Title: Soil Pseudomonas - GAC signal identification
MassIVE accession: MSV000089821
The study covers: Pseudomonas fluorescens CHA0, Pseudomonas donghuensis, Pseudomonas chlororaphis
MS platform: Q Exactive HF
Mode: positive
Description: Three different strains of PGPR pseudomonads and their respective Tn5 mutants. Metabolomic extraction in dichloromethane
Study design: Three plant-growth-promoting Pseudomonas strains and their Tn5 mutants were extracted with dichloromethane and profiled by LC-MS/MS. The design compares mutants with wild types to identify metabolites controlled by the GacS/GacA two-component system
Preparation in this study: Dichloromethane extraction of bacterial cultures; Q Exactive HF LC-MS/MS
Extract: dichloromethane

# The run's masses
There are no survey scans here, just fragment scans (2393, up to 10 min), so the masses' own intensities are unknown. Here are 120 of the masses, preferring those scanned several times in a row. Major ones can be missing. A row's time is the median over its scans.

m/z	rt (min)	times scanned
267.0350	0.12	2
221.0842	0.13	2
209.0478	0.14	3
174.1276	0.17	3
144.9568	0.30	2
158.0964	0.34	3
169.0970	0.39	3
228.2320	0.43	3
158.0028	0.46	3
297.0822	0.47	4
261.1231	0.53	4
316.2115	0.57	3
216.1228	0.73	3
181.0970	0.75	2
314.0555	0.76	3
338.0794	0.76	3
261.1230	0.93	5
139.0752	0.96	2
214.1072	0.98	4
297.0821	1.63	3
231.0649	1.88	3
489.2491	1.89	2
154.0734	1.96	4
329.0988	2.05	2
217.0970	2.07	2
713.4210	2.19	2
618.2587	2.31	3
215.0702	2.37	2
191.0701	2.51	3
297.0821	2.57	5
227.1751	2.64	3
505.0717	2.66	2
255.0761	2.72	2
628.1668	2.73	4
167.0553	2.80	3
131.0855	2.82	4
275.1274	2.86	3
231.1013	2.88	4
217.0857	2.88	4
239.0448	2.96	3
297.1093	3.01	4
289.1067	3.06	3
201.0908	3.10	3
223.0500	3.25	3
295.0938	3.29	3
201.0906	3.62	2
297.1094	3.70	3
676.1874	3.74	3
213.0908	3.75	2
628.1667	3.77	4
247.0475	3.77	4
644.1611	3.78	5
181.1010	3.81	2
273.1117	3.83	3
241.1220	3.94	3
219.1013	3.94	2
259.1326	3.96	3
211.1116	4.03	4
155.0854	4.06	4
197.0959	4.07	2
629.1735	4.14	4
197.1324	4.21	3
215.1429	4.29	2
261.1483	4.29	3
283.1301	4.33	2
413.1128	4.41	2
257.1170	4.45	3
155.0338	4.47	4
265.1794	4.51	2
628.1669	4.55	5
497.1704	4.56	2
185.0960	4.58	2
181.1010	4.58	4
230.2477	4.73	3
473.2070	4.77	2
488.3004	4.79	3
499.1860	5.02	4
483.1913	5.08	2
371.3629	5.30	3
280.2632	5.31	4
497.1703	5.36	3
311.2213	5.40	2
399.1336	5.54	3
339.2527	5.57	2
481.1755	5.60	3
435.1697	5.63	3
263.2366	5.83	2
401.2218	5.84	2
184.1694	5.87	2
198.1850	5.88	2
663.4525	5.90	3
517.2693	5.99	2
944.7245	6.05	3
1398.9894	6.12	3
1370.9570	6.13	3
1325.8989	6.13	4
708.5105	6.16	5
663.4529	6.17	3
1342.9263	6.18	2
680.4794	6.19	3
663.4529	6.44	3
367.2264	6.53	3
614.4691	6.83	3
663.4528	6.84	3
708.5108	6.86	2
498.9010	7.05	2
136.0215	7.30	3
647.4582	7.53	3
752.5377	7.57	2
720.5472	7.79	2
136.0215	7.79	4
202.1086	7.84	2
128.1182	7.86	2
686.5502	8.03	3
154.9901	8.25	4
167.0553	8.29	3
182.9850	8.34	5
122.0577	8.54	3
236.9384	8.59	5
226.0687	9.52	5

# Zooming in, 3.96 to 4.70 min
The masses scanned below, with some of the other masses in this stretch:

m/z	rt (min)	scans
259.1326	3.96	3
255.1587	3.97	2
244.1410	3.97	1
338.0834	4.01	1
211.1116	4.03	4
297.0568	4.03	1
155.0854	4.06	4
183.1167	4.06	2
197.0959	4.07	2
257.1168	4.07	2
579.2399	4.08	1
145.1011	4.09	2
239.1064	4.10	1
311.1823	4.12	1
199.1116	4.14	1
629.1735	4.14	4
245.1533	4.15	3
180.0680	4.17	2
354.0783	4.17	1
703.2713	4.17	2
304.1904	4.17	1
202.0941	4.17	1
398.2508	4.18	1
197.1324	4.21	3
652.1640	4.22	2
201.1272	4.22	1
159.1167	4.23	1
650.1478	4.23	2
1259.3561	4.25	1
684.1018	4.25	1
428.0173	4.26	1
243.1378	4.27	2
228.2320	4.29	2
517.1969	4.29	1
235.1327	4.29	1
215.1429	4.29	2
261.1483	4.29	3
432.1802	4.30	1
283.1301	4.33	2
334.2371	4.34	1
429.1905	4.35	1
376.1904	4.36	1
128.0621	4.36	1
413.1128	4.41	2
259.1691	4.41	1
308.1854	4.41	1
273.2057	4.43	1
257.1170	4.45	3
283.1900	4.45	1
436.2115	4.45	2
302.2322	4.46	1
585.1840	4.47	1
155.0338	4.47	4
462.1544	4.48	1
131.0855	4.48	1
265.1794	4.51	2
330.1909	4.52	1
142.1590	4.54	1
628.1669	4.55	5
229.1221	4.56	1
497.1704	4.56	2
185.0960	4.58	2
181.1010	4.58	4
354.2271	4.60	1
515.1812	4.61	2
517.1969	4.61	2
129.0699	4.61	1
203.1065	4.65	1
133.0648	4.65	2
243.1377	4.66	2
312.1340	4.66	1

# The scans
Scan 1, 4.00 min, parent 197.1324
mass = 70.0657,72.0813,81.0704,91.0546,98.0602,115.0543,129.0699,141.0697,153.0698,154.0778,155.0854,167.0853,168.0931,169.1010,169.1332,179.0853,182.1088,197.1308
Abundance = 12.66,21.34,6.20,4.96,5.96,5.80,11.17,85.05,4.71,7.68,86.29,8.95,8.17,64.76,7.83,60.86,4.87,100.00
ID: Mass differences fit C2H4 to 169.1010, C3H6 to 155.0854, C4H8 to 141.0697, C5H8 to 129.0699. Fragments with one fitting formula: 169.1010 C13H13+, 155.0854 C12H11+, 141.0697 C11H9+, 129.0699 C10H9+, 115.0543 C9H7+, 91.0546 C7H7+, 81.0704 C6H9+.

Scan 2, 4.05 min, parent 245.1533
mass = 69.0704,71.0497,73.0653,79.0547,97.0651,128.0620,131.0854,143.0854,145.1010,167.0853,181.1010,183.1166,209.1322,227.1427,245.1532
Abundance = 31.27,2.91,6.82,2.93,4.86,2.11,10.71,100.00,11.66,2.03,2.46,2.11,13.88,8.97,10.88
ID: Ion formula C16H21O2+; adduct and structure open.
Peak formulas, by exact mass: 245.1532 precursor; 227.1427 C16H19O+ loss of H2O; 209.1322 C16H17+ loss of 2 H2O; 145.1010 C11H13+; 143.0854 C11H11+; 131.0854 C10H11+; 97.0651 C6H9O+; 73.0653 C4H9O+; 69.0704 C5H9+

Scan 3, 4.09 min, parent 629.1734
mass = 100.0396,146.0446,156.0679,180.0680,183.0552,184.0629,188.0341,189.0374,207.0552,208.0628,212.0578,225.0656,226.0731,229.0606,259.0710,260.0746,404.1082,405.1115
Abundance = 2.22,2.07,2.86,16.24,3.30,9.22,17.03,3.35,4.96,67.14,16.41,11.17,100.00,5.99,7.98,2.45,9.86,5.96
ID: Ion C26H26FN8O10+; neutral C26H25FN8O10, RDBE 18; structure open.
Peak formulas, by exact mass: 229.0606 C12H9N2O3+; 225.0656 C13H9N2O2+; 207.0552 C13H7N2O+; 188.0341 C10H6NO3+; 180.0680 C7H7FN5+

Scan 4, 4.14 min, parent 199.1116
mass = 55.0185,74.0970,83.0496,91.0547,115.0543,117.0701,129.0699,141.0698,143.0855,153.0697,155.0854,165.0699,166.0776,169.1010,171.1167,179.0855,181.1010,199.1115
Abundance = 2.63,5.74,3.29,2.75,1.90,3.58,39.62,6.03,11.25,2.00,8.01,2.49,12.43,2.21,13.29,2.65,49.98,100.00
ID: Ion formula C14H15O+; adduct and structure open.
Peak formulas, by exact mass: 199.1115 precursor; 181.1010 C14H13+ loss of H2O; 171.1167 C13H15+ loss of CO; 169.1010 C13H13+ loss of CH2O; 166.0776 C13H10+•; 165.0699 C13H9+; 155.0854 C12H11+ loss of C2H4O; 153.0697 C12H9+ loss of C2H6O; 143.0855 C11H11+ loss of C3H4O; 141.0698 C11H9+ loss of C3H6O; 129.0699 C10H9+ loss of C4H6O; 117.0701 C9H9+ loss of C5H6O; 91.0547 C7H7+; 83.0496 C5H7O+; 55.0185 C3H3O+

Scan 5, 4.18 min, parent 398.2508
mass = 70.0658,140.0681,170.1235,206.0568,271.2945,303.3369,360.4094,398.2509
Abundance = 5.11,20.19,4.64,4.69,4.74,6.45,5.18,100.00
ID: Best ion formula, uncertain: C19H37NNaO6+. Another ion of the same compound would help confirm this.

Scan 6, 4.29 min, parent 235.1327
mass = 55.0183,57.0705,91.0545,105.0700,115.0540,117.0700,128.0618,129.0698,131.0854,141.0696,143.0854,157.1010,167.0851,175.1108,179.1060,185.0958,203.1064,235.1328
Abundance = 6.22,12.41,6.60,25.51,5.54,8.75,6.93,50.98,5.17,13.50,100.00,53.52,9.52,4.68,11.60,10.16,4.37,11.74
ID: Ion formula C14H19O3+; adduct and structure open.
Peak formulas, by exact mass: 235.1328 precursor; 203.1064 C13H15O2+ loss of CH4O; 185.0958 C13H13O+; 179.1060 C11H15O2+ loss of C3H4O; 167.0851 C13H11+; 157.1010 C12H13+ loss of C2H6O3; 143.0854 C11H11+ loss of C3H8O3; 141.0696 C11H9+; 131.0854 C10H11+; 129.0698 C10H9+; 117.0700 C9H9+; 115.0540 C9H7+; 105.0700 C8H9+; 91.0545 C7H7+; 57.0705 C4H9+; 55.0183 C3H3O+

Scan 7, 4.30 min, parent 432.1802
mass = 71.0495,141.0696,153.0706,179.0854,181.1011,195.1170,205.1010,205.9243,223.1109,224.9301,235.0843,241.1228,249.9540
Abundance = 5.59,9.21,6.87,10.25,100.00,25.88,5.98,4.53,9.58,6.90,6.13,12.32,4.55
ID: Fragments with one fitting formula: 141.0696 C11H9+, 71.0495 C4H7O+. Tentative formulas, best first: C18H30N3O7S+, score 0.11.

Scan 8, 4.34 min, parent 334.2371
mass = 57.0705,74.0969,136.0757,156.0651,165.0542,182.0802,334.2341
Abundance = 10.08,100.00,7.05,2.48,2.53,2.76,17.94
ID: Ion formula C20H32NO3+; adduct and structure open.
Peak formulas, by exact mass: 334.2341 precursor; 136.0757 C8H10NO+; 74.0969 C4H12N+; 57.0705 C4H9+

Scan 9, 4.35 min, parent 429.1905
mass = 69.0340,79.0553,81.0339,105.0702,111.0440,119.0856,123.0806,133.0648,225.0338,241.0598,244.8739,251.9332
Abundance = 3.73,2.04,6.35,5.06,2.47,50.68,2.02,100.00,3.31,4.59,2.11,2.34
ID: Best ion formula, uncertain: C24H29O7+.
Peak formulas, by exact mass: 133.0648 C9H9O+; 119.0856 C9H11+; 105.0702 C8H9+; 81.0339 C5H5O+

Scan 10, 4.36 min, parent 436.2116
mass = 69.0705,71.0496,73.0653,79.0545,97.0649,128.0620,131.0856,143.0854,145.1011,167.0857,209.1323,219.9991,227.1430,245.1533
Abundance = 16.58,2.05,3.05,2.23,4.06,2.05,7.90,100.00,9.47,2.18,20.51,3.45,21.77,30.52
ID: Best ion formula, uncertain: C26H30NO5+.
Peak formulas, by exact mass: 245.1533 C16H21O2+; 227.1430 C16H19O+; 209.1323 C16H17+; 145.1011 C11H13+; 143.0854 C11H11+; 131.0856 C10H11+; 97.0649 C6H9O+; 69.0705 C5H9+

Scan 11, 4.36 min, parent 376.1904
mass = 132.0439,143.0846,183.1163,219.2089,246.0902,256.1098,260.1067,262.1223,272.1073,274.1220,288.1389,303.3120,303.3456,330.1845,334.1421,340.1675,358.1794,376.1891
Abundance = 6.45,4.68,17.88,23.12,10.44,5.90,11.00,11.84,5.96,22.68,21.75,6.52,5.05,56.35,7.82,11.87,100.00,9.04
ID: Ion C24H26NO3+, likely [M+H]+ of C24H25NO3; structure open.

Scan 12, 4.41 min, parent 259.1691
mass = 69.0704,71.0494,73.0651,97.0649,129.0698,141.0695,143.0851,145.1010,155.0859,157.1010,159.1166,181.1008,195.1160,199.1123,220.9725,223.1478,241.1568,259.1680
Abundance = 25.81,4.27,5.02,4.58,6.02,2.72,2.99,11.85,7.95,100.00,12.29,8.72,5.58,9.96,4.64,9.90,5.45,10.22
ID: Ion formula C17H23O2+; adduct and structure open.
Peak formulas, by exact mass: 259.1680 precursor; 223.1478 C17H19+ loss of 2 H2O; 199.1123 C14H15O+ loss of C3H8O; 181.1008 C14H13+; 159.1166 C12H15+; 157.1010 C12H13+; 155.0859 C12H11+; 145.1010 C11H13+; 129.0698 C10H9+; 97.0649 C6H9O+; 73.0651 C4H9O+; 71.0494 C4H7O+; 69.0704 C5H9+

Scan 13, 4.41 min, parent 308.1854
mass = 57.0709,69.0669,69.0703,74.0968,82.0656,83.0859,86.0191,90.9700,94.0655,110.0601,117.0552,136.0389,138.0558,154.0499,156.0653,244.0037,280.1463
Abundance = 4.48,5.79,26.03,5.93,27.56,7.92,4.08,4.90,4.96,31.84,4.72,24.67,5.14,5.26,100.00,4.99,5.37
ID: Ion C17H26NO4+, likely [M+H]+ of C17H25NO4; structure open.
Structure candidates for C17H25NO4 [M+H]+, most likely first: 0.19 5-(decanoylamino)-2-hydroxybenzoic acid, CCCCCCCCCC(=O)Nc1ccc(O)c(C(=O)O)c1; 0.81 other
Peak formulas, by exact mass: 156.0653 C7H10NO3+; 154.0499 C7H8NO3+; 138.0558 C7H8NO2+; 136.0389 C7H6NO2+; 117.0552 C5H9O3+; 110.0601 C6H8NO+; 94.0655 C6H8N+; 83.0859 C6H11+; 82.0656 C5H8N+; 74.0968 C4H12N+; 69.0703 C5H9+; 57.0709 C4H9+

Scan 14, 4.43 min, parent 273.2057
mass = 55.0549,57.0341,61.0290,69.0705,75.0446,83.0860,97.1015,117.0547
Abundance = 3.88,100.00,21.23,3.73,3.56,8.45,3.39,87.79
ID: Ion C15H29O4+, likely [M+H]+ of C15H28O4; structure open.
Structure candidates for C15H28O4 [M+H]+, most likely first: 0.43 (2-nonyl-1,3-dioxolan-4-yl)methyl acetate, CCCCCCCCCC1OCC(COC(C)=O)O1; 0.57 other
Peak formulas, by exact mass: 117.0547 C5H9O3+; 83.0860 C6H11+; 61.0290 C2H5O2+; 57.0341 C3H5O+

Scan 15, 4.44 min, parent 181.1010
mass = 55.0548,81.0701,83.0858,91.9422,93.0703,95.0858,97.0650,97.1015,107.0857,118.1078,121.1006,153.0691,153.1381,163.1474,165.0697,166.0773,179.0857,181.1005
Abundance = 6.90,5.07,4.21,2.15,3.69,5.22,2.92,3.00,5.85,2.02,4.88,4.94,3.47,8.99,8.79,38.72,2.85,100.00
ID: Ion formula C14H13+; adduct and structure open.
Peak formulas, by exact mass: 181.1005 precursor; 166.0773 C13H10+•; 165.0697 C13H9+ loss of CH4; 153.0691 C12H9+ loss of C2H4; 93.0703 C7H9+ loss of C7H4; 81.0701 C6H9+; 55.0548 C4H7+

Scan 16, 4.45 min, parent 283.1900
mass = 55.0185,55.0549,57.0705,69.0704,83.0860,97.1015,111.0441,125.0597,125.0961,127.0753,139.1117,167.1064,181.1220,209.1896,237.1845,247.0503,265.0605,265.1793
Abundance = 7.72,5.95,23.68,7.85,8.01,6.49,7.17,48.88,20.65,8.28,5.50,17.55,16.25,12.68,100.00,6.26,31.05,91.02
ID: Ion formula C16H27O4+; adduct and structure open.
Peak formulas, by exact mass: 265.1793 C16H25O3+ loss of H2O; 237.1845 C15H25O2+ loss of CH2O2; 209.1896 C14H25O+ loss of C2H2O3; 181.1220 C11H17O2+; 167.1064 C10H15O2+; 139.1117 C9H15O+; 127.0753 C7H11O2+; 125.0961 C8H13O+; 125.0597 C7H9O2+; 111.0441 C6H7O2+; 97.1015 C7H13+; 83.0860 C6H11+; 69.0704 C5H9+; 57.0705 C4H9+; 55.0549 C4H7+; 55.0185 C3H3O+

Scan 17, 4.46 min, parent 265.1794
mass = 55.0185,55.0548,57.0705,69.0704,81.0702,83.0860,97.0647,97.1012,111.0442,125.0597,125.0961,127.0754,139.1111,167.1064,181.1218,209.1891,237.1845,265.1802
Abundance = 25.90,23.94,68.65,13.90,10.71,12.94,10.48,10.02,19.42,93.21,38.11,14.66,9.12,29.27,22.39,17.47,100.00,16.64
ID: Ion formula C16H25O3+; adduct and structure open.
Peak formulas, by exact mass: 265.1802 precursor; 237.1845 C15H25O2+ loss of CO; 181.1218 C11H17O2+ loss of C5H8O; 167.1064 C10H15O2+ loss of C6H10O; 139.1111 C9H15O+; 127.0754 C7H11O2+; 125.0961 C8H13O+; 125.0597 C7H9O2+; 111.0442 C6H7O2+; 97.1012 C7H13+; 97.0647 C6H9O+; 83.0860 C6H11+; 81.0702 C6H9+; 69.0704 C5H9+; 57.0705 C4H9+; 55.0548 C4H7+; 55.0185 C3H3O+

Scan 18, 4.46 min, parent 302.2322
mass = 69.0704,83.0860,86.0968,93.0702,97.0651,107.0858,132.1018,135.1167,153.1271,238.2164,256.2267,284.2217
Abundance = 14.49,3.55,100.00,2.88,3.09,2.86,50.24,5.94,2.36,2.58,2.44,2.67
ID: Ion C16H32NO4+, likely [M+H]+ of C16H31NO4; structure open.
Peak formulas, by exact mass: 135.1167 C10H15+; 132.1018 C6H14NO2+; 86.0968 C5H12N+; 69.0704 C5H9+

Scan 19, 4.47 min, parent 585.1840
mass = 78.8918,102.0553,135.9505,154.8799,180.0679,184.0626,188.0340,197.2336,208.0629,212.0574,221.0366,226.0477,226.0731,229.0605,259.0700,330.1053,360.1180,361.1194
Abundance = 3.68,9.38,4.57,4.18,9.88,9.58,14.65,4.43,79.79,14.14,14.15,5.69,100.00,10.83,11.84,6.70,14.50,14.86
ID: C25H26FN8O8+ fits the precursor's mass; [M+H]+ of C25H25FN8O8. Structure not assigned.
Peak formulas, by exact mass: 360.1180 C15H16N6O5+•; 229.0605 C12H9N2O3+; 221.0366 C10H6FN2O3+; 188.0340 C10H6NO3+; 102.0553 C4H8NO2+

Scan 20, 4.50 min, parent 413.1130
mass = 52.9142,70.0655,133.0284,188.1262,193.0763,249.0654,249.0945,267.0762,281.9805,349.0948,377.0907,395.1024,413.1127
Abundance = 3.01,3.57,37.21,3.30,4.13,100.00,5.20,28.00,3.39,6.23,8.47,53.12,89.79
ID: Ion C24H17N2O5+, likely [M+H]+ of C24H16N2O5; structure open.
Peak formulas, by exact mass: 413.1127 precursor; 395.1024 C24H15N2O4+ loss of H2O; 267.0762 C15H11N2O3+; 249.0654 C15H9N2O2+; 193.0763 C13H9N2+; 133.0284 C8H5O2+

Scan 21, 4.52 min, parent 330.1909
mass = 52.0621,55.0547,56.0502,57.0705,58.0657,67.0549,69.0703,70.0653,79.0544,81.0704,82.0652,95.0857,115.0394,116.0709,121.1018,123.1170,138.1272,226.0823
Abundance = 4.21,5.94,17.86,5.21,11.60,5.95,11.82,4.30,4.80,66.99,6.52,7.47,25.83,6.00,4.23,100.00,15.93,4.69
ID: Ion C16H28NO6+, likely [M+H]+ of C16H27NO6; structure open.
Peak formulas, by exact mass: 138.1272 C9H16N+; 123.1170 C9H15+; 121.1018 C9H13+; 116.0709 C5H10NO2+; 115.0394 C5H7O3+; 95.0857 C7H11+; 82.0652 C5H8N+; 81.0704 C6H9+; 79.0544 C6H7+; 70.0653 C4H8N+; 69.0703 C5H9+; 67.0549 C5H7+; 58.0657 C3H8N+; 57.0705 C4H9+; 56.0502 C3H6N+; 55.0547 C4H7+

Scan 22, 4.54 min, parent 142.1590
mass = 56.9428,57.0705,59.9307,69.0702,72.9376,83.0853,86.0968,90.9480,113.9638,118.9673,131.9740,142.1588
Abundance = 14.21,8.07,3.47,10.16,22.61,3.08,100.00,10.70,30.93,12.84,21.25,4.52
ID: Ion formula C9H20N+; adduct and structure open. Much of the strong signal is not assigned to this ion.

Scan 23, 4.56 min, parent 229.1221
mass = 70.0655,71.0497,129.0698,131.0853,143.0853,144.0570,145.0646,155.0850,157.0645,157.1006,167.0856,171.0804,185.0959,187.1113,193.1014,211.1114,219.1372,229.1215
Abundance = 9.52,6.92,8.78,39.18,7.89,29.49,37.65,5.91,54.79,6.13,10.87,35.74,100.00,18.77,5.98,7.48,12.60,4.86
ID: Ion formula C15H17O2+; adduct and structure open.
Peak formulas, by exact mass: 229.1215 precursor; 211.1114 C15H15O+ loss of H2O; 193.1014 C15H13+ loss of 2 H2O; 187.1113 C13H15O+ loss of C2H2O; 185.0959 C13H13O+ loss of C2H4O; 171.0804 C12H11O+ loss of C3H6O; 167.0856 C13H11+ loss of C2H6O2; 157.1006 C12H13+ loss of C3H4O2; 157.0645 C11H9O+ loss of C4H8O; 155.0850 C12H11+ loss of C3H6O2; 145.0646 C10H9O+ loss of C5H8O; 144.0570 C10H8O+•; 143.0853 C11H11+ loss of C4H6O2; 131.0853 C10H11+ loss of C5H6O2; 129.0698 C10H9+; 71.0497 C4H7O+

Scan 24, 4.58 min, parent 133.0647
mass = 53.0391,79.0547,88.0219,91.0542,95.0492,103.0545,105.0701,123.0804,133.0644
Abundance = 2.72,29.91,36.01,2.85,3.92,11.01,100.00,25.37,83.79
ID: Ion formula C9H9O+; adduct and structure open.
Peak formulas, by exact mass: 133.0644 precursor; 105.0701 C8H9+ loss of CO; 103.0545 C8H7+ loss of CH2O; 79.0547 C6H7+ loss of C3H2O

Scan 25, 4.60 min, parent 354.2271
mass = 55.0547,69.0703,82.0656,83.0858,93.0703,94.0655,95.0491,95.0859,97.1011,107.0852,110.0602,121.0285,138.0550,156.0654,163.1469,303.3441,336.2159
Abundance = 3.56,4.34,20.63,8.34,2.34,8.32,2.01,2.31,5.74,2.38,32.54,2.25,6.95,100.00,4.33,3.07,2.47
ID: Ion formula C19H32NO5+; adduct and structure open.
Peak formulas, by exact mass: 156.0654 C7H10NO3+; 138.0550 C7H8NO2+; 110.0602 C6H8NO+; 97.1011 C7H13+; 94.0655 C6H8N+; 83.0858 C6H11+; 82.0656 C5H8N+; 69.0703 C5H9+

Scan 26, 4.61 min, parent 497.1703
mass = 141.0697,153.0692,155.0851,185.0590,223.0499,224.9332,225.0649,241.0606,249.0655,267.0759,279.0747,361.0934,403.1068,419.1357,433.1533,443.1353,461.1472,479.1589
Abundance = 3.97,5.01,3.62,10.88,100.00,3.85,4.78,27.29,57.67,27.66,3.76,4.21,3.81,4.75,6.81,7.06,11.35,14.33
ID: Best ion formula, uncertain: C29H25N2O6+.
Peak formulas, by exact mass: 267.0759 C15H11N2O3+; 249.0655 C15H9N2O2+; 241.0606 C13H9N2O3+; 223.0499 C13H7N2O2+; 185.0590 C12H9O2+; 153.0692 C12H9+

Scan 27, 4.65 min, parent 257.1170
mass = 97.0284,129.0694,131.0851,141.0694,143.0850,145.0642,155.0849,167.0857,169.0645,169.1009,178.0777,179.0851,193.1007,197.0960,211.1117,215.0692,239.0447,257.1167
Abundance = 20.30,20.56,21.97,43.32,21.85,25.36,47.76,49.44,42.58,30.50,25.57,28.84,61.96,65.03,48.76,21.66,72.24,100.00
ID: Ion formula C16H17O3+; adduct and structure open.
Peak formulas, by exact mass: 257.1167 precursor; 211.1117 C15H15O+ loss of CH2O2; 197.0960 C14H13O+ loss of C2H4O2; 193.1007 C15H13+ loss of CH2O2 + H2O; 179.0851 C14H11+ loss of C2H6O3; 178.0777 C14H10+•; 169.1009 C13H13+ loss of C3H4O3; 169.0645 C12H9O+ loss of C4H8O2; 167.0857 C13H11+ loss of C3H6O3; 155.0849 C12H11+; 145.0642 C10H9O+; 143.0850 C11H11+; 141.0694 C11H9+; 131.0851 C10H11+; 129.0694 C10H9+; 97.0284 C5H5O2+

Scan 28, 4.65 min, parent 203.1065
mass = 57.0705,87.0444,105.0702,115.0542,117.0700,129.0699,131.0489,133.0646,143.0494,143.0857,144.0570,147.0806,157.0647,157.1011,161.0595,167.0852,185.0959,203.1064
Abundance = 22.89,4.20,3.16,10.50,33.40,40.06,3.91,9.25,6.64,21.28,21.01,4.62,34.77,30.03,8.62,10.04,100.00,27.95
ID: Ion formula C13H15O2+; adduct and structure open.
Peak formulas, by exact mass: 203.1064 precursor; 185.0959 C13H13O+ loss of H2O; 167.0852 C13H11+ loss of 2 H2O; 161.0595 C10H9O2+ loss of C3H6; 157.1011 C12H13+ loss of CH2O2; 157.0647 C11H9O+ loss of C2H6O; 147.0806 C10H11O+ loss of C3H4O; 144.0570 C10H8O+•; 143.0857 C11H11+ loss of C2H4O2; 143.0494 C10H7O+ loss of C3H8O; 133.0646 C9H9O+ loss of C4H6O; 129.0699 C10H9+ loss of C3H6O2; 117.0700 C9H9+ loss of C4H6O2; 115.0542 C9H7+ loss of C4H8O2; 87.0444 C4H7O2+; 57.0705 C4H9+

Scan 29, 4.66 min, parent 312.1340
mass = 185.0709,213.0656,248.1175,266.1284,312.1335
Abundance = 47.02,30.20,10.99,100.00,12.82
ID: Ion C17H18N3O3+, likely [M+H]+ of C17H17N3O3; structure open.
Structure candidates for C17H17N3O3 [M+H]+, most likely first: 0.31 CC(C)C(NC(=O)c1cc2c(cn1)[nH]c1ccccc12)C(=O)O; 0.09 CC(C)C(NC(=O)c1nccc2c1[nH]c1ccccc12)C(=O)O (in silico); 0.60 other
Peak formulas, by exact mass: 312.1335 precursor; 266.1284 C16H16N3O+ loss of CH2O2; 213.0656 C12H9N2O2+ loss of C5H9NO; 185.0709 C11H9N2O+

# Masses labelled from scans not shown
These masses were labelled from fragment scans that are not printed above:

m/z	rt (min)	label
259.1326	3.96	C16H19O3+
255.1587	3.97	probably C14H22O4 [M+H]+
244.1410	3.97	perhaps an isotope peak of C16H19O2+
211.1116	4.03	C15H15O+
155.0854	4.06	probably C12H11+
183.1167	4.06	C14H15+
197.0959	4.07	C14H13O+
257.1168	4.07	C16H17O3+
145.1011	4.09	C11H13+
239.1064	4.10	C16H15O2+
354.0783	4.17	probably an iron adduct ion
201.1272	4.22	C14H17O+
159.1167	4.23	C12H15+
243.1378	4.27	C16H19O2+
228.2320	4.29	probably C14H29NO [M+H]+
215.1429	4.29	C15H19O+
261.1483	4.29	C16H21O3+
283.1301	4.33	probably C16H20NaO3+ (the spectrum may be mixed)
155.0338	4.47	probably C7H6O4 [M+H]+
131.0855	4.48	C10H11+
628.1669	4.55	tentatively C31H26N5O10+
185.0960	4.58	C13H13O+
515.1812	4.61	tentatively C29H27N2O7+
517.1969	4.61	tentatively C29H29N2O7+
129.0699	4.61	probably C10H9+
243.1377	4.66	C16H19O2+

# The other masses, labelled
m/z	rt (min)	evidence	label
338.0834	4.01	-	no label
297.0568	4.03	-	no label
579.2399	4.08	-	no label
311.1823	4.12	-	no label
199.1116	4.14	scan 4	C14H15O+
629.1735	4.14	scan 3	C26H26FN8O10+
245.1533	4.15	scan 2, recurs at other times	C16H21O2+ (perhaps background, or a peak's tail)
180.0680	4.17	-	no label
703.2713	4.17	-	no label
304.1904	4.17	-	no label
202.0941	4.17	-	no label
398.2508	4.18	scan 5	tentatively C19H37NNaO6+
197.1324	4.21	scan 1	no label
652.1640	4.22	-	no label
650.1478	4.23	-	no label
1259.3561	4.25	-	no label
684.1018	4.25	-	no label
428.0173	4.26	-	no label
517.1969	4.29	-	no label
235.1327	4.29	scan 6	C14H19O3+
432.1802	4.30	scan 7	no label
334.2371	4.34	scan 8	C20H32NO3+
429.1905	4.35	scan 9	tentatively C24H29O7+
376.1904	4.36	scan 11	probably C24H25NO3 [M+H]+
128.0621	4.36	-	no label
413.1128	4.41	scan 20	probably C24H16N2O5 [M+H]+
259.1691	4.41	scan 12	C17H23O2+
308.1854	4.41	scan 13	probably C17H25NO4 [M+H]+
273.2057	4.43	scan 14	probably C15H28O4 [M+H]+
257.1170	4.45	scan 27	C16H17O3+
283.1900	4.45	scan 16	C16H27O4+
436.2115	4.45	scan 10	tentatively C26H30NO5+
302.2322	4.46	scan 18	probably C16H31NO4 [M+H]+
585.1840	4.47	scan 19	probably C25H25FN8O8 [M+H]+
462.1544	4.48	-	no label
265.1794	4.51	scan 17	C16H25O3+
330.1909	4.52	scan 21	probably C16H27NO6 [M+H]+
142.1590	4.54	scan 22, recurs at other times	probably C9H20N+ (the spectrum may be mixed) (perhaps background, or a peak's tail)
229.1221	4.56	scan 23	C15H17O2+
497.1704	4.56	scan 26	tentatively C29H25N2O6+
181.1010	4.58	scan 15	C14H13+
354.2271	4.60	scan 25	C19H32NO5+
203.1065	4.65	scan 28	C13H15O2+
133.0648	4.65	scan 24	C9H9O+
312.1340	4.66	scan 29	probably C17H17N3O3 [M+H]+